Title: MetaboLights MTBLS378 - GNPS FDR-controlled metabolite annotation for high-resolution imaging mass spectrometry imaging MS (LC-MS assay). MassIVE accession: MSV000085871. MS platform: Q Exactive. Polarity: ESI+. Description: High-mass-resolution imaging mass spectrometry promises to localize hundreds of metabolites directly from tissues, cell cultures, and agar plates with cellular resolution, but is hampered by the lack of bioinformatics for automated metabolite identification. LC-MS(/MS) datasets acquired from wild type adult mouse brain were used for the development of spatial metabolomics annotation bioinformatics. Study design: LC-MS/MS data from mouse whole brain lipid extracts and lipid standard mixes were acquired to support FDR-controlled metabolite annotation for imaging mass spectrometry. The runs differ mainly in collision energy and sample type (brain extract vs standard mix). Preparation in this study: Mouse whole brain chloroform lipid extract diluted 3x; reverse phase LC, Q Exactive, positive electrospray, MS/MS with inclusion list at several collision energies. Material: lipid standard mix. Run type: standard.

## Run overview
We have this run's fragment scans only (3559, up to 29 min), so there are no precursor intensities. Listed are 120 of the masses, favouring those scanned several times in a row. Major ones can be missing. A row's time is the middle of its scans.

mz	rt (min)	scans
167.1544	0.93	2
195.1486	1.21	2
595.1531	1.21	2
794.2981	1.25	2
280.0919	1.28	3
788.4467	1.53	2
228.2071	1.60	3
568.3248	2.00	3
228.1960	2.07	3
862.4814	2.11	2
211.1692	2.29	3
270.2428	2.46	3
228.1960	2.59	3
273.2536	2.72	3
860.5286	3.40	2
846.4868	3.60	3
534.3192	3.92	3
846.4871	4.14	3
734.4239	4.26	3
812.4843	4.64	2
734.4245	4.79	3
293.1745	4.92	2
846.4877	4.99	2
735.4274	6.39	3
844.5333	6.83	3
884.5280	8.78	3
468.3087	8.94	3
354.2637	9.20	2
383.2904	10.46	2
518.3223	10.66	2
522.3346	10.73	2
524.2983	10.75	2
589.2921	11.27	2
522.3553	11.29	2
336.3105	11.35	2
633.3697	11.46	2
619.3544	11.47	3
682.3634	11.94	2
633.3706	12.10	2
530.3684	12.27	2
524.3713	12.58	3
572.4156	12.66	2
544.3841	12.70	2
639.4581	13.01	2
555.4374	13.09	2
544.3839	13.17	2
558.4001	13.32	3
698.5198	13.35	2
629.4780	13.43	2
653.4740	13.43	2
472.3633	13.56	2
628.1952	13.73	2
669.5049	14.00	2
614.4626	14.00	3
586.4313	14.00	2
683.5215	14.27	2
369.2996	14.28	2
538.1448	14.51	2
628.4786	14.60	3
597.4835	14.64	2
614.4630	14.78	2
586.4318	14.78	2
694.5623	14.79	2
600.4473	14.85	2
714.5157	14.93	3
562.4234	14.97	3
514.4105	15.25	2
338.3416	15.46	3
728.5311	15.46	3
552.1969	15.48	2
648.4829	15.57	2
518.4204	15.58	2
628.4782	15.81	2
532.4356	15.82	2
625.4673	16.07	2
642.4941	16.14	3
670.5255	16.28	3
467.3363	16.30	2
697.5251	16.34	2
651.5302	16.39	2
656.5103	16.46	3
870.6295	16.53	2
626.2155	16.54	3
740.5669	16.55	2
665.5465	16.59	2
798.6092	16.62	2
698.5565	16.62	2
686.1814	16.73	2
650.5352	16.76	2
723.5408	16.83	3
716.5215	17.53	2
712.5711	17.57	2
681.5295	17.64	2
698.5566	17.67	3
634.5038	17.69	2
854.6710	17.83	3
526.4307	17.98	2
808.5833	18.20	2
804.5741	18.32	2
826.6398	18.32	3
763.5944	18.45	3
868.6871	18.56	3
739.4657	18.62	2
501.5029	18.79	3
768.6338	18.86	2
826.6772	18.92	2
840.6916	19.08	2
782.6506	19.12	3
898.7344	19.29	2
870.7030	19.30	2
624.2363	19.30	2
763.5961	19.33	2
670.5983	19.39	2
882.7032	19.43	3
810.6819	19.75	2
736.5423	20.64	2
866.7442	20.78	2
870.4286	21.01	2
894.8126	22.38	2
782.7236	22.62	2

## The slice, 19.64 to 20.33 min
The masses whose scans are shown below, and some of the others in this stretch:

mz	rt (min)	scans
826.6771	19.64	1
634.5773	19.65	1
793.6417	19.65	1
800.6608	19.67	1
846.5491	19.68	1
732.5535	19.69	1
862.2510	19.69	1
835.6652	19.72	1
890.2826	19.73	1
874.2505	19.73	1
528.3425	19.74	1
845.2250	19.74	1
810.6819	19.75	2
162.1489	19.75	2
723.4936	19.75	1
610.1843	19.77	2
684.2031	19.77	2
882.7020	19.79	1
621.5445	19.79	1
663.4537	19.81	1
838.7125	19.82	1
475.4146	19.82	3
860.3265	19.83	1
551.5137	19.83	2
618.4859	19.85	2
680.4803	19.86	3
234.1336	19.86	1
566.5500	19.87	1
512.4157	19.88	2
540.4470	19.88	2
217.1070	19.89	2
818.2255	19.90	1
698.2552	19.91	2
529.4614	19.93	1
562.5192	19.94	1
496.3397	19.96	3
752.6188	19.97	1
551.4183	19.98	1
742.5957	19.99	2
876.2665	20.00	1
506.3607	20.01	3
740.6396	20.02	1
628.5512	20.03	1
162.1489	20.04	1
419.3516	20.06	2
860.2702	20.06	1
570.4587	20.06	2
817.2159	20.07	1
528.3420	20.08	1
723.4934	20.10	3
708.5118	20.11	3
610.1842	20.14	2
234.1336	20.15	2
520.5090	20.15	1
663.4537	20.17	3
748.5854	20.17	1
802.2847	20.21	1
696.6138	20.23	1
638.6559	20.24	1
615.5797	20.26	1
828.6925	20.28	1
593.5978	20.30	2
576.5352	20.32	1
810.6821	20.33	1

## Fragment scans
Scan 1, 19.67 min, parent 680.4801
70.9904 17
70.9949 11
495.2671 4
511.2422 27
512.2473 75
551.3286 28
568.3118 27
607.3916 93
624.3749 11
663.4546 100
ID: [M+NH4]+ of C42H63O4P; best candidate, uncertain: Tris(2,4-di-tert-butylphenyl)phosphate, CC(C)(C)c1ccc(OP(=O)(Oc2ccc(C(C)(C)C)cc2C(C)(C)C)Oc2ccc(C(C)(C)C)cc2C(C)(C)C)c(C(C)(C)C)c1. A better scan would help confirm this. Confidence 0.67.
Assigned peaks: m/z 663.4546 C42H64O4P+; m/z 607.3916 C38H56O4P+; m/z 551.3286 C34H48O4P+; m/z 495.2671 C30H40O4P+
Possible structures for C42H63O4P [M+NH4]+ (probability): Tris(2,4-di-tert-butylphenyl)phosphate, CC(C)(C)c1ccc(OP(=O)(Oc2ccc(C(C)(C)C)cc2C(C)(C)C)Oc2ccc(C(C)(C)C)cc2C(C)(C)C)c(C(C)(C)C)c1 (0.67); something else (0.33)

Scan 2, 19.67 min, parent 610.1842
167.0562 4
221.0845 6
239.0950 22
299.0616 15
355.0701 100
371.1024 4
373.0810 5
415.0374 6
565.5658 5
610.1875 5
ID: Likely siloxane background ion. Confidence 0.95.

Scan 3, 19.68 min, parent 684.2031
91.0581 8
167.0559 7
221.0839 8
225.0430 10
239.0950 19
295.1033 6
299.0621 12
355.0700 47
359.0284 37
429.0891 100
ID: Likely siloxane background ion. Confidence 0.95.

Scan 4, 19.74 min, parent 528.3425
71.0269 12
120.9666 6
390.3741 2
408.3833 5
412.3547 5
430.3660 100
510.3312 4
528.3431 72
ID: Lipid CerP 26:1;O2 (C26H52NO6P, [M+Na]+); chains and positions are not fixed. Confidence 0.96.
Assigned peaks: m/z 528.3431 C26H52NNaO6P+ (precursor); m/z 510.3312 C26H50NNaO5P+; m/z 430.3660 C26H49NNaO2+; m/z 408.3833 C24H51NNaO2+

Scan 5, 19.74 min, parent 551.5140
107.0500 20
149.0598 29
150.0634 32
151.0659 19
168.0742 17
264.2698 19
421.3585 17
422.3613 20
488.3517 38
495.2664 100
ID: By mass alone: 107.0500 C7H7O+.

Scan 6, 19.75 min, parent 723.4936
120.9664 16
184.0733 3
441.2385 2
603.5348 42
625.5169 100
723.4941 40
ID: Ion C39H73NaO8P+, likely [M+Na]+ of C39H73O8P; structure open. Confidence 0.97. Class: Glycerophospholipids.
Assigned peaks: m/z 723.4941 C39H73NaO8P+ (precursor); m/z 625.5169 C39H70NaO4+; m/z 603.5348 C37H72NaO4+

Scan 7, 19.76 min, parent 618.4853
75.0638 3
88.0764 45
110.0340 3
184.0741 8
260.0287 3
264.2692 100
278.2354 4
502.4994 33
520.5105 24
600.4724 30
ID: Likely the lipid CerP 34:1;O2 (C34H68NO6P, [M+H]+). Confidence 0.78.
Assigned peaks: m/z 520.5105 C34H66NO2+; m/z 264.2692 C18H34N+; m/z 88.0764 C4H10NO+

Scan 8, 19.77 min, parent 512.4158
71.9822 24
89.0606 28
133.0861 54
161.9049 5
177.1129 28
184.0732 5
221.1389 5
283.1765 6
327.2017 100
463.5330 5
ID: Ion C26H58NO8+, likely [M+NH4]+ of C26H54O8; structure open. Confidence 0.94. Class: Organooxygen compounds.
Assigned peaks: m/z 327.2017 C14H31O8+; m/z 283.1765 C12H27O7+; m/z 221.1389 C10H21O5+; m/z 177.1129 C8H17O4+; m/z 133.0861 C6H13O3+; m/z 89.0606 C4H9O2+
Possible structures for C26H54O8 [M+NH4]+ (probability): Dodecylheptaglycol, CCCCCCCCCCCCOCCOCCOCCOCCOCCOCCOCCO (0.13); CCCCCCCCCCC(C)OCCOCCOCCOCCOCCOCCOCCO (in silico) (0.07); CCCCCCCC(CCCC)OCCOCCOCCOCCOCCOCCOCCO (0.06); something else (0.74)

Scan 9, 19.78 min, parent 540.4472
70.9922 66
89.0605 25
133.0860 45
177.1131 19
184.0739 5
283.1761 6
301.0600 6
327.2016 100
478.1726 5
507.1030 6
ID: Ion C28H62NO8+, likely [M+NH4]+ of C28H58O8; structure open. Confidence 0.83.
Assigned peaks: m/z 327.2016 C14H31O8+; m/z 283.1761 C12H27O7+
Possible structures for C28H58O8 [M+NH4]+ (probability): CCCCCCCCCCCCCCOCCOCCOCCOCCOCCOCCOCCO (0.19); CCCCCCCCCCCCC(C)OCCOCCOCCOCCOCCOCCOCCO (in silico) (0.05); something else (0.76)

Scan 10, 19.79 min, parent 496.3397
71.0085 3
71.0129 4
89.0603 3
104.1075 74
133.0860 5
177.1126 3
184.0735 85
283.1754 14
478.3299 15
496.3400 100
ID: Level 3: LPC 16:0 | C24H50NO7P | [M+H]+. The spectrum gives chain length, not branching or attachment site.
Assigned peaks: m/z 496.3400 C24H51NO7P+ (precursor); m/z 478.3299 C24H49NO6P+; m/z 104.1075 C5H14NO+; m/z 71.0129 C3H3O2+

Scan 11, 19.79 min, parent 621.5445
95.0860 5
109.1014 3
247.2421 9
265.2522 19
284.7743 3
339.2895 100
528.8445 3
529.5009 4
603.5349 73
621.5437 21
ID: Ion C39H73O5+, likely [M+H]+ of C39H72O5; structure open. Confidence 0.99. Class: Glycerolipids.
Assigned peaks: m/z 621.5437 C39H73O5+ (precursor); m/z 603.5349 C39H71O4+; m/z 339.2895 C21H39O3+; m/z 265.2522 C18H33O+; m/z 247.2421 C18H31+; m/z 95.0860 C7H11+

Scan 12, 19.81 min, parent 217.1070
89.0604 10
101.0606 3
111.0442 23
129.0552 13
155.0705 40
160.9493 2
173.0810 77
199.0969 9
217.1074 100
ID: Composition C10H17O5+; not identified further. A better scan would help confirm this. Confidence 0.97.
Assigned peaks: m/z 217.1074 C10H17O5+ (precursor); m/z 199.0969 C10H15O4+; m/z 173.0810 C8H13O4+; m/z 155.0705 C8H11O3+; m/z 129.0552 C6H9O3+; m/z 111.0442 C6H7O2+; m/z 89.0604 C4H9O2+

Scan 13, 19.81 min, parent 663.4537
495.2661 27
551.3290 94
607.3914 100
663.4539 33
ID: [M+H]+ of C42H63O4P, probably Tris(2,4-di-tert-butylphenyl)phosphate, CC(C)(C)c1ccc(OP(=O)(Oc2ccc(C(C)(C)C)cc2C(C)(C)C)Oc2ccc(C(C)(C)C)cc2C(C)(C)C)c(C(C)(C)C)c1. Confidence 0.78. Class: Organic phosphoric acids and derivatives.
Assigned peaks: m/z 663.4539 C42H64O4P+ (precursor); m/z 607.3914 C38H56O4P+; m/z 551.3290 C34H48O4P+; m/z 495.2661 C30H40O4P+
Possible structures for C42H63O4P [M+H]+ (probability): Tris(2,4-di-tert-butylphenyl)phosphate, CC(C)(C)c1ccc(OP(=O)(Oc2ccc(C(C)(C)C)cc2C(C)(C)C)Oc2ccc(C(C)(C)C)cc2C(C)(C)C)c(C(C)(C)C)c1 (0.78); something else (0.22)

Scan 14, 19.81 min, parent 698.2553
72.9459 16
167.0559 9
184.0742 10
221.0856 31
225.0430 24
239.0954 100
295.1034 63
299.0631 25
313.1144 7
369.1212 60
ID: Likely siloxane background ion. A better scan would help confirm this. Confidence 0.93.

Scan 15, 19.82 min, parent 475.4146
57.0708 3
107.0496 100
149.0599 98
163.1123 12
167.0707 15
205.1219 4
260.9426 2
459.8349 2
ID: [M+H]+ of C31H54O3; probably octadecyl 3-(3-tert-butyl-4-hydroxyphenyl)propanoate, CCCCCCCCCCCCCCCCCCOC(=O)CCc1ccc(O)c(C(C)(C)C)c1 or a near isomer. Confidence 0.71. Class: Fatty Acyls.
Assigned peaks: m/z 167.0707 C9H11O3+; m/z 163.1123 C11H15O+; m/z 149.0599 C9H9O2+; m/z 107.0496 C7H7O+

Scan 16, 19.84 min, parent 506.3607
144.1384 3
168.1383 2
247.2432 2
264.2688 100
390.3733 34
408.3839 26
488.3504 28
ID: Likely the lipid CerP 26:1;O2 (C26H52NO6P, [M+H]+). Confidence 0.80.
Assigned peaks: m/z 488.3504 C26H51NO5P+; m/z 408.3839 C26H50NO2+; m/z 264.2688 C18H34N+

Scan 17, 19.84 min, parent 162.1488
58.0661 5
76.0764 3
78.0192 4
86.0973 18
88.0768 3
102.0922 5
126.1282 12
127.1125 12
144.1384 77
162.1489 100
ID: Composition C8H20NO2+; not identified further. Confidence 0.99.
Assigned peaks: m/z 162.1489 C8H20NO2+ (precursor); m/z 144.1384 C8H18NO+; m/z 127.1125 C8H15O+; m/z 126.1282 C8H16N+; m/z 102.0922 C5H12NO+; m/z 88.0768 C4H10NO+; m/z 86.0973 C5H12N+; m/z 58.0661 C3H8N+

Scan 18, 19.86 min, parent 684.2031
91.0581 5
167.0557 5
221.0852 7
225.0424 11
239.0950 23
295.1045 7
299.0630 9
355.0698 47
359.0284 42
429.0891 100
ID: Likely siloxane background ion. Confidence 0.95.

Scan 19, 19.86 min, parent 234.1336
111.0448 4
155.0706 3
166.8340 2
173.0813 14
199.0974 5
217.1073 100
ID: Composition C10H20NO5+; not identified further. Confidence 1.00.
Assigned peaks: m/z 217.1073 C10H17O5+; m/z 199.0974 C10H15O4+; m/z 173.0813 C8H13O4+

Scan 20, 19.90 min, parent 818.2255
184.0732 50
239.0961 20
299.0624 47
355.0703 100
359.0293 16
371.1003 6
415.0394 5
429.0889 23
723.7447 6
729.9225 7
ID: Likely siloxane background ion. Confidence 0.95.

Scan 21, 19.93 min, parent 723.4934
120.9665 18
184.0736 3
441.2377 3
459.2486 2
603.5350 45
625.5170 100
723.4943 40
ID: Ion C39H73NaO8P+, likely [M+Na]+ of C39H73O8P; structure open. Confidence 0.97. Class: Glycerophospholipids.
Assigned peaks: m/z 723.4943 C39H73NaO8P+ (precursor); m/z 625.5170 C39H70NaO4+; m/z 603.5350 C37H72NaO4+

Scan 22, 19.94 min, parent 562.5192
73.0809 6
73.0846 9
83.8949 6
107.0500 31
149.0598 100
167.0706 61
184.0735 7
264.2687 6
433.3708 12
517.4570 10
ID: Ion C36H68NO3+, likely [M+NH4]+ of C36H64O3; structure open. Confidence 0.98. Class: Fatty Acyls.
Assigned peaks: m/z 264.2687 C18H34N+; m/z 167.0706 C9H11O3+; m/z 149.0598 C9H9O2+; m/z 107.0500 C7H7O+
Possible structures for C36H64O3 [M+NH4]+ (probability): CCCCCCCCCCCCCCCCCCCCCCCCCCCOC(=O)CCc1ccc(O)cc1 (in silico) (0.14); something else (0.86)

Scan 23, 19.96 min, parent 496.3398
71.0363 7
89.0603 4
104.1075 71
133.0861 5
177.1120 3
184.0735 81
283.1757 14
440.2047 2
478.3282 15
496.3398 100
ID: lysophosphatidylcholine; LPC 16:0; C24H50NO7P; [M+H]+.
Assigned peaks: m/z 496.3398 C24H51NO7P+ (precursor); m/z 104.1075 C5H14NO+

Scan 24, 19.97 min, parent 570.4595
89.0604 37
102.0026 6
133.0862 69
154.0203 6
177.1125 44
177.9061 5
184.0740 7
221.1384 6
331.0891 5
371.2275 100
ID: Ion C29H64NO9+, likely [M+NH4]+ of C29H60O9; structure open. Confidence 0.92.
Assigned peaks: m/z 371.2275 C16H35O9+; m/z 221.1384 C10H21O5+; m/z 177.1125 C8H17O4+; m/z 133.0862 C6H13O3+; m/z 89.0604 C4H9O2+
Possible structures for C29H60O9 [M+NH4]+ (probability): CCCCCCCCCCCC(C)OCCOCCOCCOCCOCCOCCOCCOCCO (0.23); CCCCCCCCCCCCCOCCOCCOCCOCCOCCOCCOCCOCCO (0.06); CCCCCCC(CCCCCC)OCCOCCOCCOCCOCCOCCOCCOCCO (in silico) (0.03); something else (0.68)

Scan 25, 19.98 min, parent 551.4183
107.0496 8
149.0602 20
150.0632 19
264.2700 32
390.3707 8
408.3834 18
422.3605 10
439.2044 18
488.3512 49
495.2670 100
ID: Best ion formula, uncertain: C28H60N2O6P+.

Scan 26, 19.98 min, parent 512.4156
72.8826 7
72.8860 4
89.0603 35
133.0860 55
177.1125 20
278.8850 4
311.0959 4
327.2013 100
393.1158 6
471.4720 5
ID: Ion C26H58NO8+, likely [M+NH4]+ of C26H54O8; structure open. Confidence 0.93. Class: Organooxygen compounds.
Assigned peaks: m/z 327.2013 C14H31O8+; m/z 177.1125 C8H17O4+; m/z 133.0860 C6H13O3+; m/z 89.0603 C4H9O2+

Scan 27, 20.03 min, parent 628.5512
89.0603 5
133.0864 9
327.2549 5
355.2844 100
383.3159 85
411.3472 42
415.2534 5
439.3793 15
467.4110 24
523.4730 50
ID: Level 3: TG 34:0 | C37H70O6 | [M+NH4]+.
Assigned peaks: m/z 523.4730 C33H63O4+; m/z 467.4110 C29H55O4+; m/z 439.3793 C27H51O4+; m/z 411.3472 C25H47O4+; m/z 383.3159 C23H43O4+; m/z 355.2844 C21H39O4+; m/z 327.2549 C19H35O4+

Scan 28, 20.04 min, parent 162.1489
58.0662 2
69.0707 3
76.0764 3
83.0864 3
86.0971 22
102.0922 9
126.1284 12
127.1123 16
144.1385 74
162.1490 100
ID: Composition C8H20NO2+; not identified further. Confidence 0.99.
Assigned peaks: m/z 162.1490 C8H20NO2+ (precursor); m/z 144.1385 C8H18NO+; m/z 127.1123 C8H15O+; m/z 126.1284 C8H16N+; m/z 102.0922 C5H12NO+; m/z 86.0971 C5H12N+; m/z 76.0764 C3H10NO+

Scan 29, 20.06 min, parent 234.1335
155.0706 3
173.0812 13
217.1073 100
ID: [M+NH4]+ of C10H16O5: Lactone G (AA-DEG), O=C1CCCCC(=O)OCCOCCO1, or an isomer much like it. Confidence 0.94.
Assigned peaks: m/z 217.1073 C10H17O5+; m/z 173.0812 C8H13O4+
Possible structures for C10H16O5 [M+NH4]+ (probability): Lactone G (AA-DEG), O=C1CCCCC(=O)OCCOCCO1 (0.46); something else (0.54)

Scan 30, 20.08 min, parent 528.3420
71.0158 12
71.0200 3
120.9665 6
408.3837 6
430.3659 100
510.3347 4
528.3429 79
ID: Lipid CerP 26:1;O2 (C26H52NO6P, [M+Na]+); chains and positions are not fixed. Confidence 0.95.
Assigned peaks: m/z 528.3429 C26H52NNaO6P+ (precursor); m/z 430.3659 C26H49NNaO2+; m/z 408.3837 C24H51NNaO2+

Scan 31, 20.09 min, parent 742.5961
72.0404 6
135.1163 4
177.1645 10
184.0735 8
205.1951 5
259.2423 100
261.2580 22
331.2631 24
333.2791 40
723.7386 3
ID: Formula candidates: C46H80NO6+ 0.22.

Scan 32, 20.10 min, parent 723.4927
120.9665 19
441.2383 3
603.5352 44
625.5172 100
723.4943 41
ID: Ion C39H73NaO8P+, likely [M+Na]+ of C39H73O8P; structure open. Confidence 0.97. Class: Glycerophospholipids.
Assigned peaks: m/z 723.4943 C39H73NaO8P+ (precursor); m/z 625.5172 C39H70NaO4+; m/z 603.5352 C37H72NaO4+

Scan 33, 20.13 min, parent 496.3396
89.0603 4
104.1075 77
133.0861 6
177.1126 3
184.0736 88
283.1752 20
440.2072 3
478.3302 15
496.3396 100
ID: Fragments are those of a lysophosphatidylcholine. Mass fits LPC 16:0, C24H50NO7P, as [M+H]+.
Assigned peaks: m/z 496.3396 C24H51NO7P+ (precursor); m/z 478.3302 C24H49NO6P+; m/z 104.1075 C5H14NO+

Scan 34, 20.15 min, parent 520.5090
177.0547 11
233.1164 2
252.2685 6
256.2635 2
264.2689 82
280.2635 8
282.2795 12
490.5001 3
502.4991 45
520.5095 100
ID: Composition C34H66NO2+; not identified further. Confidence 1.00. Class: Sphingolipids.
Assigned peaks: m/z 520.5095 C34H66NO2+ (precursor); m/z 502.4991 C34H64NO+; m/z 282.2795 C18H36NO+; m/z 280.2635 C18H34NO+; m/z 264.2689 C18H34N+; m/z 252.2685 C17H34N+

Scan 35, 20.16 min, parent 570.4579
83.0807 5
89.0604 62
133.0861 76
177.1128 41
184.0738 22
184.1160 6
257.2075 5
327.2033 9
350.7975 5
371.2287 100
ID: Ion C29H64NO9+, likely [M+NH4]+ of C29H60O9; structure open. Confidence 0.91.
Assigned peaks: m/z 371.2287 C16H35O9+; m/z 327.2033 C14H31O8+; m/z 177.1128 C8H17O4+; m/z 133.0861 C6H13O3+; m/z 89.0604 C4H9O2+
Possible structures for C29H60O9 [M+NH4]+ (probability): CCCCCCCCCCCC(C)OCCOCCOCCOCCOCCOCCOCCOCCO (0.23); CCCCCCCCCCCCCOCCOCCOCCOCCOCCOCCOCCOCCO (0.06); CCCCCCC(CCCCCC)OCCOCCOCCOCCOCCOCCOCCOCCO (in silico) (0.03); something else (0.68)

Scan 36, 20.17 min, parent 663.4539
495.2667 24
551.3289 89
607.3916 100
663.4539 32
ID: [M+H]+ of C42H63O4P, probably Tris(2,4-di-tert-butylphenyl)phosphate, CC(C)(C)c1ccc(OP(=O)(Oc2ccc(C(C)(C)C)cc2C(C)(C)C)Oc2ccc(C(C)(C)C)cc2C(C)(C)C)c(C(C)(C)C)c1. Confidence 0.78. Class: Organic phosphoric acids and derivatives.
Assigned peaks: m/z 663.4539 C42H64O4P+ (precursor); m/z 607.3916 C38H56O4P+; m/z 551.3289 C34H48O4P+; m/z 495.2667 C30H40O4P+
Possible structures for C42H63O4P [M+H]+ (probability): Tris(2,4-di-tert-butylphenyl)phosphate, CC(C)(C)c1ccc(OP(=O)(Oc2ccc(C(C)(C)C)cc2C(C)(C)C)Oc2ccc(C(C)(C)C)cc2C(C)(C)C)c(C(C)(C)C)c1 (0.78); something else (0.22)

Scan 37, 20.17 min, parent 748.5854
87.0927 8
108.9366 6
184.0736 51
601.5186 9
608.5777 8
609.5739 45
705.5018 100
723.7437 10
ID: PC 33:0, C41H82NO8P, [M+H]+; phosphatidylcholine by its class-specific fragments. Sum composition; the individual chains are not resolved.
Assigned peaks: m/z 601.5186 C39H69O4+

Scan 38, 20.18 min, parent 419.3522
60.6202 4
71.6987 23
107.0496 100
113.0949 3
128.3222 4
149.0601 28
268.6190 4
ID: Ion C27H47O3+, likely [M+H]+ of C27H46O3; structure open. Confidence 0.70.
Assigned peaks: m/z 149.0601 C9H9O2+; m/z 107.0496 C7H7O+
Possible structures for C27H46O3 [M+H]+ (probability): octadecyl 3-(4-hydroxyphenyl)propanoate, CCCCCCCCCCCCCCCCCCOC(=O)CCc1ccc(O)cc1 (0.24); 21-(4-hydroxyphenyl)henicosanoic acid, O=C(O)CCCCCCCCCCCCCCCCCCCCc1ccc(O)cc1 (0.10); 3-(4-hydroxyphenyl)propyl octadecanoate, CCCCCCCCCCCCCCCCCC(=O)OCCCc1ccc(O)cc1 (0.09); methyl 2-(4-octadecoxyphenyl)acetate, CCCCCCCCCCCCCCCCCCOc1ccc(CC(=O)OC)cc1 (0.05); CCCCCCCCCCCCCCCC(=O)OCc1ccc(OC(C)(C)C)cc1 (in silico) (0.03); something else (0.49)

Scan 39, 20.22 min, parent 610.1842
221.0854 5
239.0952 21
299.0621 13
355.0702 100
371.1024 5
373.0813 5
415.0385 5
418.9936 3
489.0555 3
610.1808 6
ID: Likely siloxane background ion. Confidence 0.95.

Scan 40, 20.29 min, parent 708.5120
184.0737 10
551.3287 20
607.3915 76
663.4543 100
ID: Mass differences fit C2H7N to 663.4543. Formula candidates: C44H71NO4P+ 0.14.

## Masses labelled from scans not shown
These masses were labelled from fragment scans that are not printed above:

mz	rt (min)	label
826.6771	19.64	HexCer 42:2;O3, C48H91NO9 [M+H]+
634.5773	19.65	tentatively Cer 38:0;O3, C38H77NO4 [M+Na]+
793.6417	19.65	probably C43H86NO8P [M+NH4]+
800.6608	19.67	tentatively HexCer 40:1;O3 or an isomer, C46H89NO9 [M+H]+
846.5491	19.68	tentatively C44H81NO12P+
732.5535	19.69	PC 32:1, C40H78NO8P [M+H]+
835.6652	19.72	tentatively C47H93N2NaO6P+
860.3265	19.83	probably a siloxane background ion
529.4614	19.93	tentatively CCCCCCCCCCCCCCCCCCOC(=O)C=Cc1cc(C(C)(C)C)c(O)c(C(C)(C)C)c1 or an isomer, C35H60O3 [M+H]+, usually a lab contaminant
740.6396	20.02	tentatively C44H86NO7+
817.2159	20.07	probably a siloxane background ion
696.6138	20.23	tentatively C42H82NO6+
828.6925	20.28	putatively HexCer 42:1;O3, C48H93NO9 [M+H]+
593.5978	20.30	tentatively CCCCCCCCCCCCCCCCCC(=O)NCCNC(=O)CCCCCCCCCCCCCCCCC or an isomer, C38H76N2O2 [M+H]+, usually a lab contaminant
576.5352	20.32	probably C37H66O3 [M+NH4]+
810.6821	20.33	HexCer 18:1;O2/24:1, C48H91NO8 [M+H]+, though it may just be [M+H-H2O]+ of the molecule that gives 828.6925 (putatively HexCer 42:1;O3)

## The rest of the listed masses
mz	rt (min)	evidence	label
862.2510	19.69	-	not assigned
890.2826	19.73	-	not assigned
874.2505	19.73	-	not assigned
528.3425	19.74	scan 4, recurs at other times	CerP 26:1;O2, C26H52NO6P [M+Na]+ (perhaps background, or a peak's tail)
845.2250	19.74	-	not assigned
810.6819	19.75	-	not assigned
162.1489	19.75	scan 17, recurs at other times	C8H20NO2+ (perhaps background, or a peak's tail)
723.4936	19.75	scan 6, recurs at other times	probably C39H73O8P [M+Na]+ (perhaps background, or a peak's tail)
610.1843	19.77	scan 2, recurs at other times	probably a siloxane background ion (perhaps background, or a peak's tail)
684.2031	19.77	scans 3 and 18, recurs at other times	probably a siloxane background ion (perhaps background, or a peak's tail)
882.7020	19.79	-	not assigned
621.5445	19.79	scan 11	probably C39H72O5 [M+H]+
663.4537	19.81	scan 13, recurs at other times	likely Tris(2,4-di-tert-butylphenyl)phosphate, C42H63O4P [M+H]+, usually a lab contaminant (perhaps background, or a peak's tail)
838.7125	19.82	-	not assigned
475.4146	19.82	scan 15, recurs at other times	likely octadecyl 3-(3-tert-butyl-4-hydroxyphenyl)propanoate or an isomer, C31H54O3 [M+H]+, usually a lab contaminant (perhaps background, or a peak's tail)
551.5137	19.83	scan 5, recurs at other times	not assigned (perhaps background, or a peak's tail)
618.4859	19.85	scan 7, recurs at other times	likely CerP 34:1;O2, C34H68NO6P [M+H]+ (perhaps background, or a peak's tail)
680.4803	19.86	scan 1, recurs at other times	tentatively Tris(2,4-di-tert-butylphenyl)phosphate, C42H63O4P [M+NH4]+, usually a lab contaminant (perhaps background, or a peak's tail)
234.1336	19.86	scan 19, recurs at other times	C10H20NO5+ (perhaps background, or a peak's tail)
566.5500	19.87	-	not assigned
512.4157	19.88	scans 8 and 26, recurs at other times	probably C26H54O8 [M+NH4]+ (perhaps background, or a peak's tail)
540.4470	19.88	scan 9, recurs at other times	probably C28H58O8 [M+NH4]+ (perhaps background, or a peak's tail)
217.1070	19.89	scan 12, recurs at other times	probably C10H17O5+ (perhaps background, or a peak's tail)
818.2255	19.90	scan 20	probably a siloxane background ion
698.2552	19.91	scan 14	probably a siloxane background ion
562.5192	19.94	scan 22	probably C36H64O3 [M+NH4]+
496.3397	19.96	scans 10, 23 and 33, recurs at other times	LPC 16:0, C24H50NO7P [M+H]+ (perhaps background, or a peak's tail)
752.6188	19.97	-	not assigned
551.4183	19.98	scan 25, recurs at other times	tentatively C28H60N2O6P+ (perhaps background, or a peak's tail)
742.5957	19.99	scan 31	not assigned
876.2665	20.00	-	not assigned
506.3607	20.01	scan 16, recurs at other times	likely CerP 26:1;O2, C26H52NO6P [M+H]+, often an added standard (perhaps background, or a peak's tail)
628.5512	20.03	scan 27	TG 34:0, C37H70O6 [M+NH4]+
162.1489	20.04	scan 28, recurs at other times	C8H20NO2+ (perhaps background, or a peak's tail)
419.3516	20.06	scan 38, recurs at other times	probably C27H46O3 [M+H]+ (perhaps background, or a peak's tail)
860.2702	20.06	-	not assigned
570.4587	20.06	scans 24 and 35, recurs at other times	probably C29H60O9 [M+NH4]+ (perhaps background, or a peak's tail)
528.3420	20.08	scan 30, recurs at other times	CerP 26:1;O2, C26H52NO6P [M+Na]+ (perhaps background, or a peak's tail)
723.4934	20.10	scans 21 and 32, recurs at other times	probably C39H73O8P [M+Na]+ (perhaps background, or a peak's tail)
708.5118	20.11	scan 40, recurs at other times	not assigned (perhaps background, or a peak's tail)
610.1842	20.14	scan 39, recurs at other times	probably a siloxane background ion (perhaps background, or a peak's tail)
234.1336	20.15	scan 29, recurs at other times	Lactone G (AA-DEG) or an isomer, C10H16O5 [M+NH4]+, usually a lab contaminant (perhaps background, or a peak's tail)
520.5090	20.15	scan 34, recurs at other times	C34H66NO2+ (perhaps background, or a peak's tail)
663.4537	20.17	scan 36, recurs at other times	likely Tris(2,4-di-tert-butylphenyl)phosphate, C42H63O4P [M+H]+, usually a lab contaminant (perhaps background, or a peak's tail)
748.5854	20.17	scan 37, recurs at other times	PC 33:0, C41H82NO8P [M+H]+ (perhaps background, or a peak's tail)
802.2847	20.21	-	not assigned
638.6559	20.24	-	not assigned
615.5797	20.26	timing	probably [M+Na]+ of the molecule that gives 593.5978 (C38H76N2O2), usually a lab contaminant

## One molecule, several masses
- At 20.30 min, 2 masses probably come from one molecule, tentatively CCCCCCCCCCCCCCCCCC(=O)NCCNC(=O)CCCCCCCCCCCCCCCCC or an isomer (C38H76N2O2), usually a lab contaminant: 593.5978 [M+H]+ and 615.5797 [M+Na]+.